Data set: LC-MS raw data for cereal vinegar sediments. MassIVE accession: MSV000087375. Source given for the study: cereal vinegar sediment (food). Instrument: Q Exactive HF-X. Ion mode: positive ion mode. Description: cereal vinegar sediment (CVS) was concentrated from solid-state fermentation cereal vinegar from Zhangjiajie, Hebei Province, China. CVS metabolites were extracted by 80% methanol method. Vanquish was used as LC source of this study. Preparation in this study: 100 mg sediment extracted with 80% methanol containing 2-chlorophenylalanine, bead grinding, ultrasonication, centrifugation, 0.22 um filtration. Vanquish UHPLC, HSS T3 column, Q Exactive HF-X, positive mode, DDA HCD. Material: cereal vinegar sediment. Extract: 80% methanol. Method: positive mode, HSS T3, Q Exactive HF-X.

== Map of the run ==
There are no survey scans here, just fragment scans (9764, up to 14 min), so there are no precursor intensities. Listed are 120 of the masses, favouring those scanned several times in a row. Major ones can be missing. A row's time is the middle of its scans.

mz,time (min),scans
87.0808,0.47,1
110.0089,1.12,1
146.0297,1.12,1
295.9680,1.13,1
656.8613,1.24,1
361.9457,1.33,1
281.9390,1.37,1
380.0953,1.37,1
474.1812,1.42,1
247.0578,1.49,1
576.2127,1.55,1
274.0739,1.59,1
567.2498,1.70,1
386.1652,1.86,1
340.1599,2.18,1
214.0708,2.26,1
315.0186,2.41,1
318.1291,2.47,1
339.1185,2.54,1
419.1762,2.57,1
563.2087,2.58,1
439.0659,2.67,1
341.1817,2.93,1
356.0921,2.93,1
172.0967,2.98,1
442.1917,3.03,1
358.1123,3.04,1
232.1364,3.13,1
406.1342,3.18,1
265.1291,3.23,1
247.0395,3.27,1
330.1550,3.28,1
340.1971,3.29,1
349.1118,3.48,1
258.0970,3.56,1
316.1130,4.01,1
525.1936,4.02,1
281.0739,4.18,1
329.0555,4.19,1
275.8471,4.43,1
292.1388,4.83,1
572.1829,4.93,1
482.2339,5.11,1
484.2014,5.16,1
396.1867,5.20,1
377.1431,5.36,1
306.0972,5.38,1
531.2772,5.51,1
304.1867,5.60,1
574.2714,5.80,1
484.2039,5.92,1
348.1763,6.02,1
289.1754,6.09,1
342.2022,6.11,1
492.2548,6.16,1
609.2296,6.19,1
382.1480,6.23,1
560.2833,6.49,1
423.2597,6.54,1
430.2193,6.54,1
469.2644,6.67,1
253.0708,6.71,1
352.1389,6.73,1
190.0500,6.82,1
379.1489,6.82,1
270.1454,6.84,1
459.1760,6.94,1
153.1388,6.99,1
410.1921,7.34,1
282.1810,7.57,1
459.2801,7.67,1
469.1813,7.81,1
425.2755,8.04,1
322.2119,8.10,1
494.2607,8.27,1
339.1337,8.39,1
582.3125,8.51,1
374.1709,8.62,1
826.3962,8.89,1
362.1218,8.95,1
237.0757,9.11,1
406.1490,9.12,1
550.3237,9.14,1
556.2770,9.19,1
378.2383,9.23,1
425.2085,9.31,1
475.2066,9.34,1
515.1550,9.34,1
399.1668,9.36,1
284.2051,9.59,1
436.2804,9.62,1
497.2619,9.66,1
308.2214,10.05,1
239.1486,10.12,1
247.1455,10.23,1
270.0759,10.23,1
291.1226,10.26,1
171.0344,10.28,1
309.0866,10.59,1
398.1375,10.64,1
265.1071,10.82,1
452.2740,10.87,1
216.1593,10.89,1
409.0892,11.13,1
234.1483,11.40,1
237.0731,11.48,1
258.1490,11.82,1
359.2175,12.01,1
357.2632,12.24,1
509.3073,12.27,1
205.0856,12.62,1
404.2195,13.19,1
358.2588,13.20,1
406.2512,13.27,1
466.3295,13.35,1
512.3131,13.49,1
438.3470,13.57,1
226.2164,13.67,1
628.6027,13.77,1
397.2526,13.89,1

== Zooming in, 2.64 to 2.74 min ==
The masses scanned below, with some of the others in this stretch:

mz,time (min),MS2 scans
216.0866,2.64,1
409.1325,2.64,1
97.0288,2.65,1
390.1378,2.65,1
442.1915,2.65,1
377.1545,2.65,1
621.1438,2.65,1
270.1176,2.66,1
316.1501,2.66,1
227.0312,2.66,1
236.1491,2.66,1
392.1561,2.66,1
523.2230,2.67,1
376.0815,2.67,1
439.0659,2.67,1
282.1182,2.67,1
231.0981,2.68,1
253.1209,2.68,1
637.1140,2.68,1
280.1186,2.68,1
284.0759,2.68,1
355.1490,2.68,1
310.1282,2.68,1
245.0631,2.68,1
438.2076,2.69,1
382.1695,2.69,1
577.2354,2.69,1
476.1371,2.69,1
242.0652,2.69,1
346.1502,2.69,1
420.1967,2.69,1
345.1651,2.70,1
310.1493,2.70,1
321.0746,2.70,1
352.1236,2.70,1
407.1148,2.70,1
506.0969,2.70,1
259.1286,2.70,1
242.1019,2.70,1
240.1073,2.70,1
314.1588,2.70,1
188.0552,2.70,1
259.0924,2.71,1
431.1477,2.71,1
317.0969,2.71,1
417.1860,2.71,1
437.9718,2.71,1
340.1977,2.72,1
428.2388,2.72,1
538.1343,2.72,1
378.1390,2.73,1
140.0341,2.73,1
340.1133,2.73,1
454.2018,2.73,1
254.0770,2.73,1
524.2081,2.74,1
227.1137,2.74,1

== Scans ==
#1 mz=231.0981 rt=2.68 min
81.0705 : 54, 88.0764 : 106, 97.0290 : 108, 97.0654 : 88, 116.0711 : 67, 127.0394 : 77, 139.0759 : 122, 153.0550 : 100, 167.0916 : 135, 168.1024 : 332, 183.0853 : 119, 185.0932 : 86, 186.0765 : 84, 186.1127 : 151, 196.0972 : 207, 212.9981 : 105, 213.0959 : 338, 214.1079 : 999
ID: Likely formula C9H14N2O5 ([M+H]+, ion C9H15N2O5+). Some main peaks are unassigned, so the spectrum may be mixed.

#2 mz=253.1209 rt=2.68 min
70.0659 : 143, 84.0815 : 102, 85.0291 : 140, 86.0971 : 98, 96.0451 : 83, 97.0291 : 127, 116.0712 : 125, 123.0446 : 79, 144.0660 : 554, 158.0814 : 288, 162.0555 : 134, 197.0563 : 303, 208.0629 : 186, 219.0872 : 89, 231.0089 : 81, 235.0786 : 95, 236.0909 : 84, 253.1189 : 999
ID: Tentative composition C12H17N2O4+.
Peak assignments:
  m/z 253.1189 C12H17N2O4+ (precursor)
  m/z 197.0563 C8H9N2O4+
  m/z 162.0555 C9H8NO2+
  m/z 158.0814 C7H12NO3+
  m/z 144.0660 C6H10NO3+
  m/z 123.0446 C7H7O2+
  m/z 116.0712 C5H10NO2+
  m/z 97.0291 C5H5O2+
  m/z 96.0451 C5H6NO+
  m/z 86.0971 C5H12N+
  m/z 85.0291 C4H5O2+
  m/z 84.0815 C5H10N+
  m/z 70.0659 C4H8N+

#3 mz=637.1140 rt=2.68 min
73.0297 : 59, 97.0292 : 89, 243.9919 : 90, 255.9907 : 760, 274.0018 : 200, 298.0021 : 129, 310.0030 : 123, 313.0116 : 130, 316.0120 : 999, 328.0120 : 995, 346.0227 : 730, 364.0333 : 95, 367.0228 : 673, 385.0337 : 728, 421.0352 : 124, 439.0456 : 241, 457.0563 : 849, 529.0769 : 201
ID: Losses from the precursor: C12H20O10 to 313.0116. Fragments with one fitting formula: 97.0292 C5H5O2+.

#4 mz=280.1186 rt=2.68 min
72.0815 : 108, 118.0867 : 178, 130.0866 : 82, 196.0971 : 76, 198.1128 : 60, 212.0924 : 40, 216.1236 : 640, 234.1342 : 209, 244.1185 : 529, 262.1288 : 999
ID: Fragments with one fitting formula: 130.0866 C6H12NO2+, 118.0867 C5H12NO2+, 72.0815 C4H10N+.

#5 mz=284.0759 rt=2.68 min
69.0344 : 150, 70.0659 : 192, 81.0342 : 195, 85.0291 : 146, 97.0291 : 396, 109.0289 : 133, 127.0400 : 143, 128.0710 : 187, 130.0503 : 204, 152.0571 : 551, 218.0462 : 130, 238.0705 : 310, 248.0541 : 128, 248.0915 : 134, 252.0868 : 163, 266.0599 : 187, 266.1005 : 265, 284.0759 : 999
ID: Losses from the precursor: CH2O2 to 238.0705. Fragments with one fitting formula: 130.0503 C5H8NO3+, 128.0710 C6H10NO2+, 127.0400 C6H7O3+, 109.0289 C6H5O2+, 97.0291 C5H5O2+, 85.0291 C4H5O2+, 81.0342 C5H5O+, 70.0659 C4H8N+, 69.0344 C4H5O+. Commonly read as 70.0659 (proline immonium), though other structures fit.

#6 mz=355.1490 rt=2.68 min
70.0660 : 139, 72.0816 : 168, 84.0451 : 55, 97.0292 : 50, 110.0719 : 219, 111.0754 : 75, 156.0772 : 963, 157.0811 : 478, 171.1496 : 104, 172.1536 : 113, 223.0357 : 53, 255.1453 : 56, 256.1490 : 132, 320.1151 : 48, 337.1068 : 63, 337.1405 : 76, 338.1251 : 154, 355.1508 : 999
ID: Losses from the precursor: NH3 to 338.1251. Fragments with one fitting formula: 156.0772 C6H10N3O2+, 110.0719 C5H8N3+, 97.0292 C5H5O2+, 84.0451 C4H6NO+, 72.0816 C4H10N+, 70.0660 C4H8N+. Commonly read as 110.0719 (histidine immonium), though other structures fit. Tentative formulas, best first: C15H20N6NaO3+, score 0.19.

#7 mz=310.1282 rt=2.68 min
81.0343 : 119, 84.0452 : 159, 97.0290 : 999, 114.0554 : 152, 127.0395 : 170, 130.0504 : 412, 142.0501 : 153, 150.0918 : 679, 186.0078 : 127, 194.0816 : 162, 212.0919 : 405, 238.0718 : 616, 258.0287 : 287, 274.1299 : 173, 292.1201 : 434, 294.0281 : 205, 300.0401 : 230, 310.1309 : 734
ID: Tentative composition C15H20NO6+.
Peak assignments:
  m/z 310.1309 C15H20NO6+ (precursor)
  m/z 292.1201 C15H18NO5+
  m/z 238.0718 C11H12NO5+
  m/z 212.0919 C10H14NO4+
  m/z 194.0816 C10H12NO3+
  m/z 150.0918 C9H12NO+
  m/z 142.0501 C6H8NO3+
  m/z 130.0504 C5H8NO3+
  m/z 127.0395 C6H7O3+
  m/z 114.0554 C5H8NO2+
  m/z 97.0290 C5H5O2+
  m/z 84.0452 C4H6NO+
  m/z 81.0343 C5H5O+

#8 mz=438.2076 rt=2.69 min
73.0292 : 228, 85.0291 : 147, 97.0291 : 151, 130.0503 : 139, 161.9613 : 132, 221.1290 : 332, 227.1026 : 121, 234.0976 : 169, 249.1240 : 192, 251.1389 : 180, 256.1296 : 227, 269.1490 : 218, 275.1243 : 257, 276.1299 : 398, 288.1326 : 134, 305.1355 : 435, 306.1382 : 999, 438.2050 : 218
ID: Fragments with one fitting formula: 130.0503 C5H8NO3+, 97.0291 C5H5O2+, 85.0291 C4H5O2+, 73.0292 C3H5O2+.

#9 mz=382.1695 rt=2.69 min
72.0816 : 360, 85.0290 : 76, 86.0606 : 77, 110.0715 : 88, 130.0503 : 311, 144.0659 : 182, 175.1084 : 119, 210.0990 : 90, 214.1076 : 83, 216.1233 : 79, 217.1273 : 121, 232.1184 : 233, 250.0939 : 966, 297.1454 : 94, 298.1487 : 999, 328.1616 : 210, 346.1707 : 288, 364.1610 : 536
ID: Tentative composition C15H28NO10+. This scan alone may not settle the call.
Peak assignments:
  m/z 364.1610 C15H26NO9+
  m/z 328.1616 C12H26NO9+
  m/z 250.0939 C9H16NO7+
  m/z 232.1184 C10H18NO5+
  m/z 216.1233 C10H18NO4+
  m/z 214.1076 C10H16NO4+
  m/z 210.0990 C7H16NO6+
  m/z 144.0659 C6H10NO3+
  m/z 130.0503 C5H8NO3+
  m/z 86.0606 C4H8NO+
  m/z 85.0290 C4H5O2+
  m/z 72.0816 C4H10N+

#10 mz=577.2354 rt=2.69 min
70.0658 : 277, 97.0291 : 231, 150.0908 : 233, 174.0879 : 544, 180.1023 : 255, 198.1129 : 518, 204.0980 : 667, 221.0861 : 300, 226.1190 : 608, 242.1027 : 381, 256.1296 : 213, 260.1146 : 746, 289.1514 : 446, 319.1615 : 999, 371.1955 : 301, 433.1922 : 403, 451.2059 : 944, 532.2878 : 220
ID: Fragments with one fitting formula: 174.0879 C6H12N3O3+, 97.0291 C5H5O2+, 70.0658 C4H8N+. Commonly read as 70.0658 (proline immonium), though other structures fit.

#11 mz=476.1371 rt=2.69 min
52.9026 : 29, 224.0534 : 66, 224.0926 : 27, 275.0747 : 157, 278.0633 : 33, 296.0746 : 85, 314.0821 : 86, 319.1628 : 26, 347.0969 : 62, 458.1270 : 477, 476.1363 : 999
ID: Losses from the precursor: C5H7NO3 to 347.0969, C6H12O6 to 296.0746.

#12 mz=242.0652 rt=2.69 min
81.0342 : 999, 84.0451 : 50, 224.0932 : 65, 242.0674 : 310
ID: The ion is C10H12NO6+.
Peak assignments:
  m/z 242.0674 C10H12NO6+ (precursor)
  m/z 84.0451 C4H6NO+
  m/z 81.0342 C5H5O+

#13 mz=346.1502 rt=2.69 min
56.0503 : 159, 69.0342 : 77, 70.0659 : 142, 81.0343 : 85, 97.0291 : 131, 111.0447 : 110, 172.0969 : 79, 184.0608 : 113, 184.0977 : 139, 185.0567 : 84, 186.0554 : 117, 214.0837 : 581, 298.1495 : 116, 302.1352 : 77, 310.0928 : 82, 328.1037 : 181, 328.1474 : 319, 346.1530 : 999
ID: Losses from the precursor: CH4S to 298.1495, C6H10O5 to 184.0977. Fragments with one fitting formula: 111.0447 C6H7O2+, 97.0291 C5H5O2+, 81.0343 C5H5O+, 70.0659 C4H8N+, 69.0342 C4H5O+, 56.0503 C3H6N+. Commonly read as 70.0659 (proline immonium), though other structures fit.

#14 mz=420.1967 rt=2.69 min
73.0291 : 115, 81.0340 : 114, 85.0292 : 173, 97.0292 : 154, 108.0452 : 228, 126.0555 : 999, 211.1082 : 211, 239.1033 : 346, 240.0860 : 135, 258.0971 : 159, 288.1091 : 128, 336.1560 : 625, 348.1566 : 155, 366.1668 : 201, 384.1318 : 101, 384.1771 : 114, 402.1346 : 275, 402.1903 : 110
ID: Losses from the precursor: 2 H2O to 384.1771, 3 H2O to 366.1668. Fragments with one fitting formula: 126.0555 C6H8NO2+, 108.0452 C6H6NO+, 97.0292 C5H5O2+, 85.0292 C4H5O2+, 81.0340 C5H5O+, 73.0291 C3H5O2+. Tentative formulas, best first: C17H30N3O9+, score 0.14.

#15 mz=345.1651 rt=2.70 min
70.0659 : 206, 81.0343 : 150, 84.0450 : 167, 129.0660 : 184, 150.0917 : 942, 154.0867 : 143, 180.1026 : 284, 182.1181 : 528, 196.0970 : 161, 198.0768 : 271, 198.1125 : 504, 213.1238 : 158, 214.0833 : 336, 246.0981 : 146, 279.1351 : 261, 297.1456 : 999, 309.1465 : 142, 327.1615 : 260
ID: Losses from the precursor: 2 H2O to 309.1465, C5H8O4 to 213.1238. Tentative formulas, best first: C15H25N2O7+, score 0.83. If right, neutral C15H24N2O7, [M+H]+. Under C15H25N2O7+: fragment formulas: 309.1465 C15H21N2O5+, 297.1456 C14H21N2O5+, 279.1351 C14H19N2O4+, 246.0981 C10H16NO6+, 213.1238 C10H17N2O3+, 198.1125 C10H16NO3+, 198.0768 C9H12NO4+, 196.0970 C10H14NO3+, 182.1181 C10H16NO2+, 180.1026 C10H14NO2+, 154.0867 C8H12NO2+, 150.0917 C9H12NO+, 129.0660 C5H9N2O2+, 84.0450 C4H6NO+, 81.0343 C5H5O+, 70.0659 C4H8N+.

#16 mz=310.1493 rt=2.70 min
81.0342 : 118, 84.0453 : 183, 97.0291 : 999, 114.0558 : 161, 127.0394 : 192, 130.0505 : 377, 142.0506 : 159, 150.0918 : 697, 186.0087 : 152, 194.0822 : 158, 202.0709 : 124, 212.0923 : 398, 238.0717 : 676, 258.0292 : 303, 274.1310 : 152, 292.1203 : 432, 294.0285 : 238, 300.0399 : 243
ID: Tentative composition C12H24NO8+.
Peak assignments:
  m/z 212.0923 C10H14NO4+
  m/z 194.0822 C10H12NO3+
  m/z 150.0918 C9H12NO+
  m/z 142.0506 C6H8NO3+
  m/z 130.0505 C5H8NO3+
  m/z 127.0394 C6H7O3+
  m/z 114.0558 C5H8NO2+
  m/z 97.0291 C5H5O2+
  m/z 84.0453 C4H6NO+
  m/z 81.0342 C5H5O+

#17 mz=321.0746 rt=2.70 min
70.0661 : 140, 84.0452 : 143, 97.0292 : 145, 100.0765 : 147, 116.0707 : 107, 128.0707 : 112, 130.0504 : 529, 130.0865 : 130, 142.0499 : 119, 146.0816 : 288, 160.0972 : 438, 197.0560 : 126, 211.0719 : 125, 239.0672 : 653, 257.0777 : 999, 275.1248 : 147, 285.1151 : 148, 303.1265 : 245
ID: Tentative formulas, best first: C11H17N2O7S+, score 0.85. If right, neutral C11H16N2O7S, [M+H]+. Under C11H17N2O7S+: assigned product ions: 257.0777 C10H13N2O6+, 239.0672 C10H11N2O5+, 211.0719 C9H11N2O4+, 197.0560 C8H9N2O4+, 160.0972 C7H14NO3+, 146.0816 C6H12NO3+, 142.0499 C6H8NO3+, 130.0865 C6H12NO2+, 130.0504 C5H8NO3+, 128.0707 C6H10NO2+, 116.0707 C5H10NO2+, 100.0765 C5H10NO+, 97.0292 C5H5O2+, 84.0452 C4H6NO+, 70.0661 C4H8N+.

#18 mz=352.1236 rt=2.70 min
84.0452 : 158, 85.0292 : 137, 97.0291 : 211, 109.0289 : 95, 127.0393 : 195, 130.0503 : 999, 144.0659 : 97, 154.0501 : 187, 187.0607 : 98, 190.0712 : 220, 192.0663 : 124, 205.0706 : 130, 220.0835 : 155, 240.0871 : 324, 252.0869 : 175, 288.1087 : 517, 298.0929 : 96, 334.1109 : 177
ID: The ion is C13H22NO10+. Likely class: Carboxylic acids and derivatives.
Peak assignments:
  m/z 298.0929 C13H16NO7+
  m/z 288.1087 C12H18NO7+
  m/z 252.0869 C12H14NO5+
  m/z 240.0871 C11H14NO5+
  m/z 220.0835 C8H14NO6+
  m/z 192.0663 C10H10NO3+
  m/z 190.0712 C7H12NO5+
  m/z 187.0607 C8H11O5+
  m/z 154.0501 C7H8NO3+
  m/z 144.0659 C6H10NO3+
  m/z 130.0503 C5H8NO3+
  m/z 127.0393 C6H7O3+
  m/z 109.0289 C6H5O2+
  m/z 97.0291 C5H5O2+
  m/z 85.0292 C4H5O2+
  m/z 84.0452 C4H6NO+

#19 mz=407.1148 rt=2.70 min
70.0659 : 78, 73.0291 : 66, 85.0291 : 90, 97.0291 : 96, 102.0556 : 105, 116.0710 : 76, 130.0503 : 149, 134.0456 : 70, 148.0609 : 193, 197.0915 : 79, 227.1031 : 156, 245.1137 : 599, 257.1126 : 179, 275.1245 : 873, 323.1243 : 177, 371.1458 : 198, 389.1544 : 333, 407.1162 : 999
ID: Tentative composition C14H24NaO12+. This ion alone may not settle the call. Some main peaks are unassigned, so the spectrum may be mixed.

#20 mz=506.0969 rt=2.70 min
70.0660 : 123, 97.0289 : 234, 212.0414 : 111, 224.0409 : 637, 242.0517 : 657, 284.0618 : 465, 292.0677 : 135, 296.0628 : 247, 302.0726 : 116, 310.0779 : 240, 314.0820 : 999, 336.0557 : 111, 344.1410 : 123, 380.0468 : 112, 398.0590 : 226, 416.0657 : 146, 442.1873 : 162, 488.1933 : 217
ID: Fragments with one fitting formula: 97.0289 C5H5O2+, 70.0660 C4H8N+.

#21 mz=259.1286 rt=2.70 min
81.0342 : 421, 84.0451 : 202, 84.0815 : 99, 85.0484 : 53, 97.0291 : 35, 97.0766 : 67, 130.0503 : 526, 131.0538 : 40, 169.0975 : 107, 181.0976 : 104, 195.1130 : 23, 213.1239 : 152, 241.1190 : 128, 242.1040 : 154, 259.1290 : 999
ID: Likely formula C11H18N2O5 ([M+H]+, ion C11H19N2O5+). Likely class: Carboxylic acids and derivatives.
Peak assignments:
  m/z 259.1290 C11H19N2O5+ (precursor)
  m/z 242.1040 C11H16NO5+
  m/z 241.1190 C11H17N2O4+
  m/z 213.1239 C10H17N2O3+
  m/z 195.1130 C10H15N2O2+
  m/z 181.0976 C9H13N2O2+
  m/z 169.0975 C8H13N2O2+
  m/z 130.0503 C5H8NO3+
  m/z 97.0766 C5H9N2+
  m/z 97.0291 C5H5O2+
  m/z 84.0815 C5H10N+
  m/z 84.0451 C4H6NO+
  m/z 81.0342 C5H5O+

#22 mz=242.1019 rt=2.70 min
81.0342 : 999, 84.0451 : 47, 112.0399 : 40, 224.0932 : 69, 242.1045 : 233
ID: The ion is C11H16NO5+.
Peak assignments:
  m/z 242.1045 C11H16NO5+ (precursor)
  m/z 224.0932 C11H14NO4+
  m/z 112.0399 C5H6NO2+
  m/z 84.0451 C4H6NO+
  m/z 81.0342 C5H5O+

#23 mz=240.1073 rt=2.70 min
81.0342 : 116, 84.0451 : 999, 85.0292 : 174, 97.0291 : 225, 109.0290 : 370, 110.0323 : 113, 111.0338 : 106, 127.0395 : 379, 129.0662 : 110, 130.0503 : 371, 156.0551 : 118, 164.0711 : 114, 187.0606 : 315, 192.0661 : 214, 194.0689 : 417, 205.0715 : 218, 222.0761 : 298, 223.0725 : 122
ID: Tentative composition C8H18NO7+.
Peak assignments:
  m/z 205.0715 C8H13O6+
  m/z 187.0606 C8H11O5+
  m/z 127.0395 C6H7O3+
  m/z 109.0290 C6H5O2+
  m/z 97.0291 C5H5O2+
  m/z 85.0292 C4H5O2+
  m/z 81.0342 C5H5O+

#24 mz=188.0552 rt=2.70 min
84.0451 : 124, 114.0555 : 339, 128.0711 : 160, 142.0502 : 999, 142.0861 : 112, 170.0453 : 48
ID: The ion is C7H10NO5+. Likely class: Carboxylic acids and derivatives.
Peak assignments:
  m/z 170.0453 C7H8NO4+
  m/z 142.0502 C6H8NO3+
  m/z 114.0555 C5H8NO2+
  m/z 84.0451 C4H6NO+

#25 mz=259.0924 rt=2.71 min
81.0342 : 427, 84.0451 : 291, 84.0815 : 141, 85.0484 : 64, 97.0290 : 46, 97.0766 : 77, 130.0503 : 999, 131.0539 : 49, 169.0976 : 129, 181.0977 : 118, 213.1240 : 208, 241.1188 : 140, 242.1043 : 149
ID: Tentative composition C10H15N2O6+. Likely class: Carboxylic acids and derivatives.
Peak assignments:
  m/z 181.0977 C9H13N2O2+
  m/z 169.0976 C8H13N2O2+
  m/z 130.0503 C5H8NO3+
  m/z 97.0766 C5H9N2+
  m/z 97.0290 C5H5O2+
  m/z 84.0815 C5H10N+
  m/z 84.0451 C4H6NO+
  m/z 81.0342 C5H5O+

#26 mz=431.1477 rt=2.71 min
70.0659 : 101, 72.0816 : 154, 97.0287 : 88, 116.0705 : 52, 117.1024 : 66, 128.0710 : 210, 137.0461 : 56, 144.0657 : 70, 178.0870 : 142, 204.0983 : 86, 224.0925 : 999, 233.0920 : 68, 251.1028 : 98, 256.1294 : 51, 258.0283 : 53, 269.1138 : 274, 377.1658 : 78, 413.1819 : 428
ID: Fragments with one fitting formula: 144.0657 C6H10NO3+, 137.0461 C5H5N4O+, 128.0710 C6H10NO2+, 117.1024 C5H13N2O+, 116.0705 C5H10NO2+, 97.0287 C5H5O2+, 72.0816 C4H10N+, 70.0659 C4H8N+.

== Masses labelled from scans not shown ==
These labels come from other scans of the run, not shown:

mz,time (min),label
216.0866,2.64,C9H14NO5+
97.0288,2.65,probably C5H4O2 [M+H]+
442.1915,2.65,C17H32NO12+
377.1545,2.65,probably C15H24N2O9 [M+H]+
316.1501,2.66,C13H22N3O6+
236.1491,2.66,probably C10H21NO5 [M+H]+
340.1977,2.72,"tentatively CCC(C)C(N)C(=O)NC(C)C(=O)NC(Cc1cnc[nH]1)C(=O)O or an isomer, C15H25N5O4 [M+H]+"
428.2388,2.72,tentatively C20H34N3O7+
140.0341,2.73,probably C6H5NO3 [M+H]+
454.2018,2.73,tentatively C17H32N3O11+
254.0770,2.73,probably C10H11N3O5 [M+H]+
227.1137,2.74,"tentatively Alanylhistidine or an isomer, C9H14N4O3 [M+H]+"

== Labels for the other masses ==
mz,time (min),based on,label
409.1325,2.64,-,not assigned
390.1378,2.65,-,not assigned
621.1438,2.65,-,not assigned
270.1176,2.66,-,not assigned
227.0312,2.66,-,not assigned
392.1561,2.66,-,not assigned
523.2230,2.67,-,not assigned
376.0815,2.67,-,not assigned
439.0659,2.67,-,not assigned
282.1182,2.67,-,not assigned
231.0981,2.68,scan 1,probably C9H14N2O5 [M+H]+ (the spectrum may be mixed)
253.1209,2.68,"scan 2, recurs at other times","tentatively C12H17N2O4+ (perhaps background, or a peak's tail)"
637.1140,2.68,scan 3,not assigned
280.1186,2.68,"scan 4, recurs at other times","not assigned (perhaps background, or a peak's tail)"
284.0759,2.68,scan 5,not assigned
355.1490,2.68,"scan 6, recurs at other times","not assigned (perhaps background, or a peak's tail)"
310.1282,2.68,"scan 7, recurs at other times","tentatively C15H20NO6+ (perhaps background, or a peak's tail)"
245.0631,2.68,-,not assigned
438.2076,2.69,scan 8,not assigned
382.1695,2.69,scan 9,tentatively C15H28NO10+
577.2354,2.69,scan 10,not assigned
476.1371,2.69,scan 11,not assigned
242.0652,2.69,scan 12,C10H12NO6+
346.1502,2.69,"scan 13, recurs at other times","not assigned (perhaps background, or a peak's tail)"
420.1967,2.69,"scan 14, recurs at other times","not assigned (perhaps background, or a peak's tail)"
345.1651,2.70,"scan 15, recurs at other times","not assigned (perhaps background, or a peak's tail)"
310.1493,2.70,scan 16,tentatively C12H24NO8+
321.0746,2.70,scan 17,not assigned
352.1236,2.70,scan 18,C13H22NO10+
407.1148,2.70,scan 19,tentatively C14H24NaO12+ (the spectrum may be mixed)
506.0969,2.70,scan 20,not assigned
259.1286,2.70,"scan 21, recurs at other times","probably C11H18N2O5 [M+H]+ (perhaps background, or a peak's tail)"
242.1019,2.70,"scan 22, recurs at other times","C11H16NO5+ (perhaps background, or a peak's tail)"
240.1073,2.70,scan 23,tentatively C8H18NO7+
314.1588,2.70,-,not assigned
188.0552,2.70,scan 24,C7H10NO5+
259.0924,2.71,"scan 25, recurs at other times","tentatively C10H15N2O6+ (perhaps background, or a peak's tail)"
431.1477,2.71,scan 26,not assigned
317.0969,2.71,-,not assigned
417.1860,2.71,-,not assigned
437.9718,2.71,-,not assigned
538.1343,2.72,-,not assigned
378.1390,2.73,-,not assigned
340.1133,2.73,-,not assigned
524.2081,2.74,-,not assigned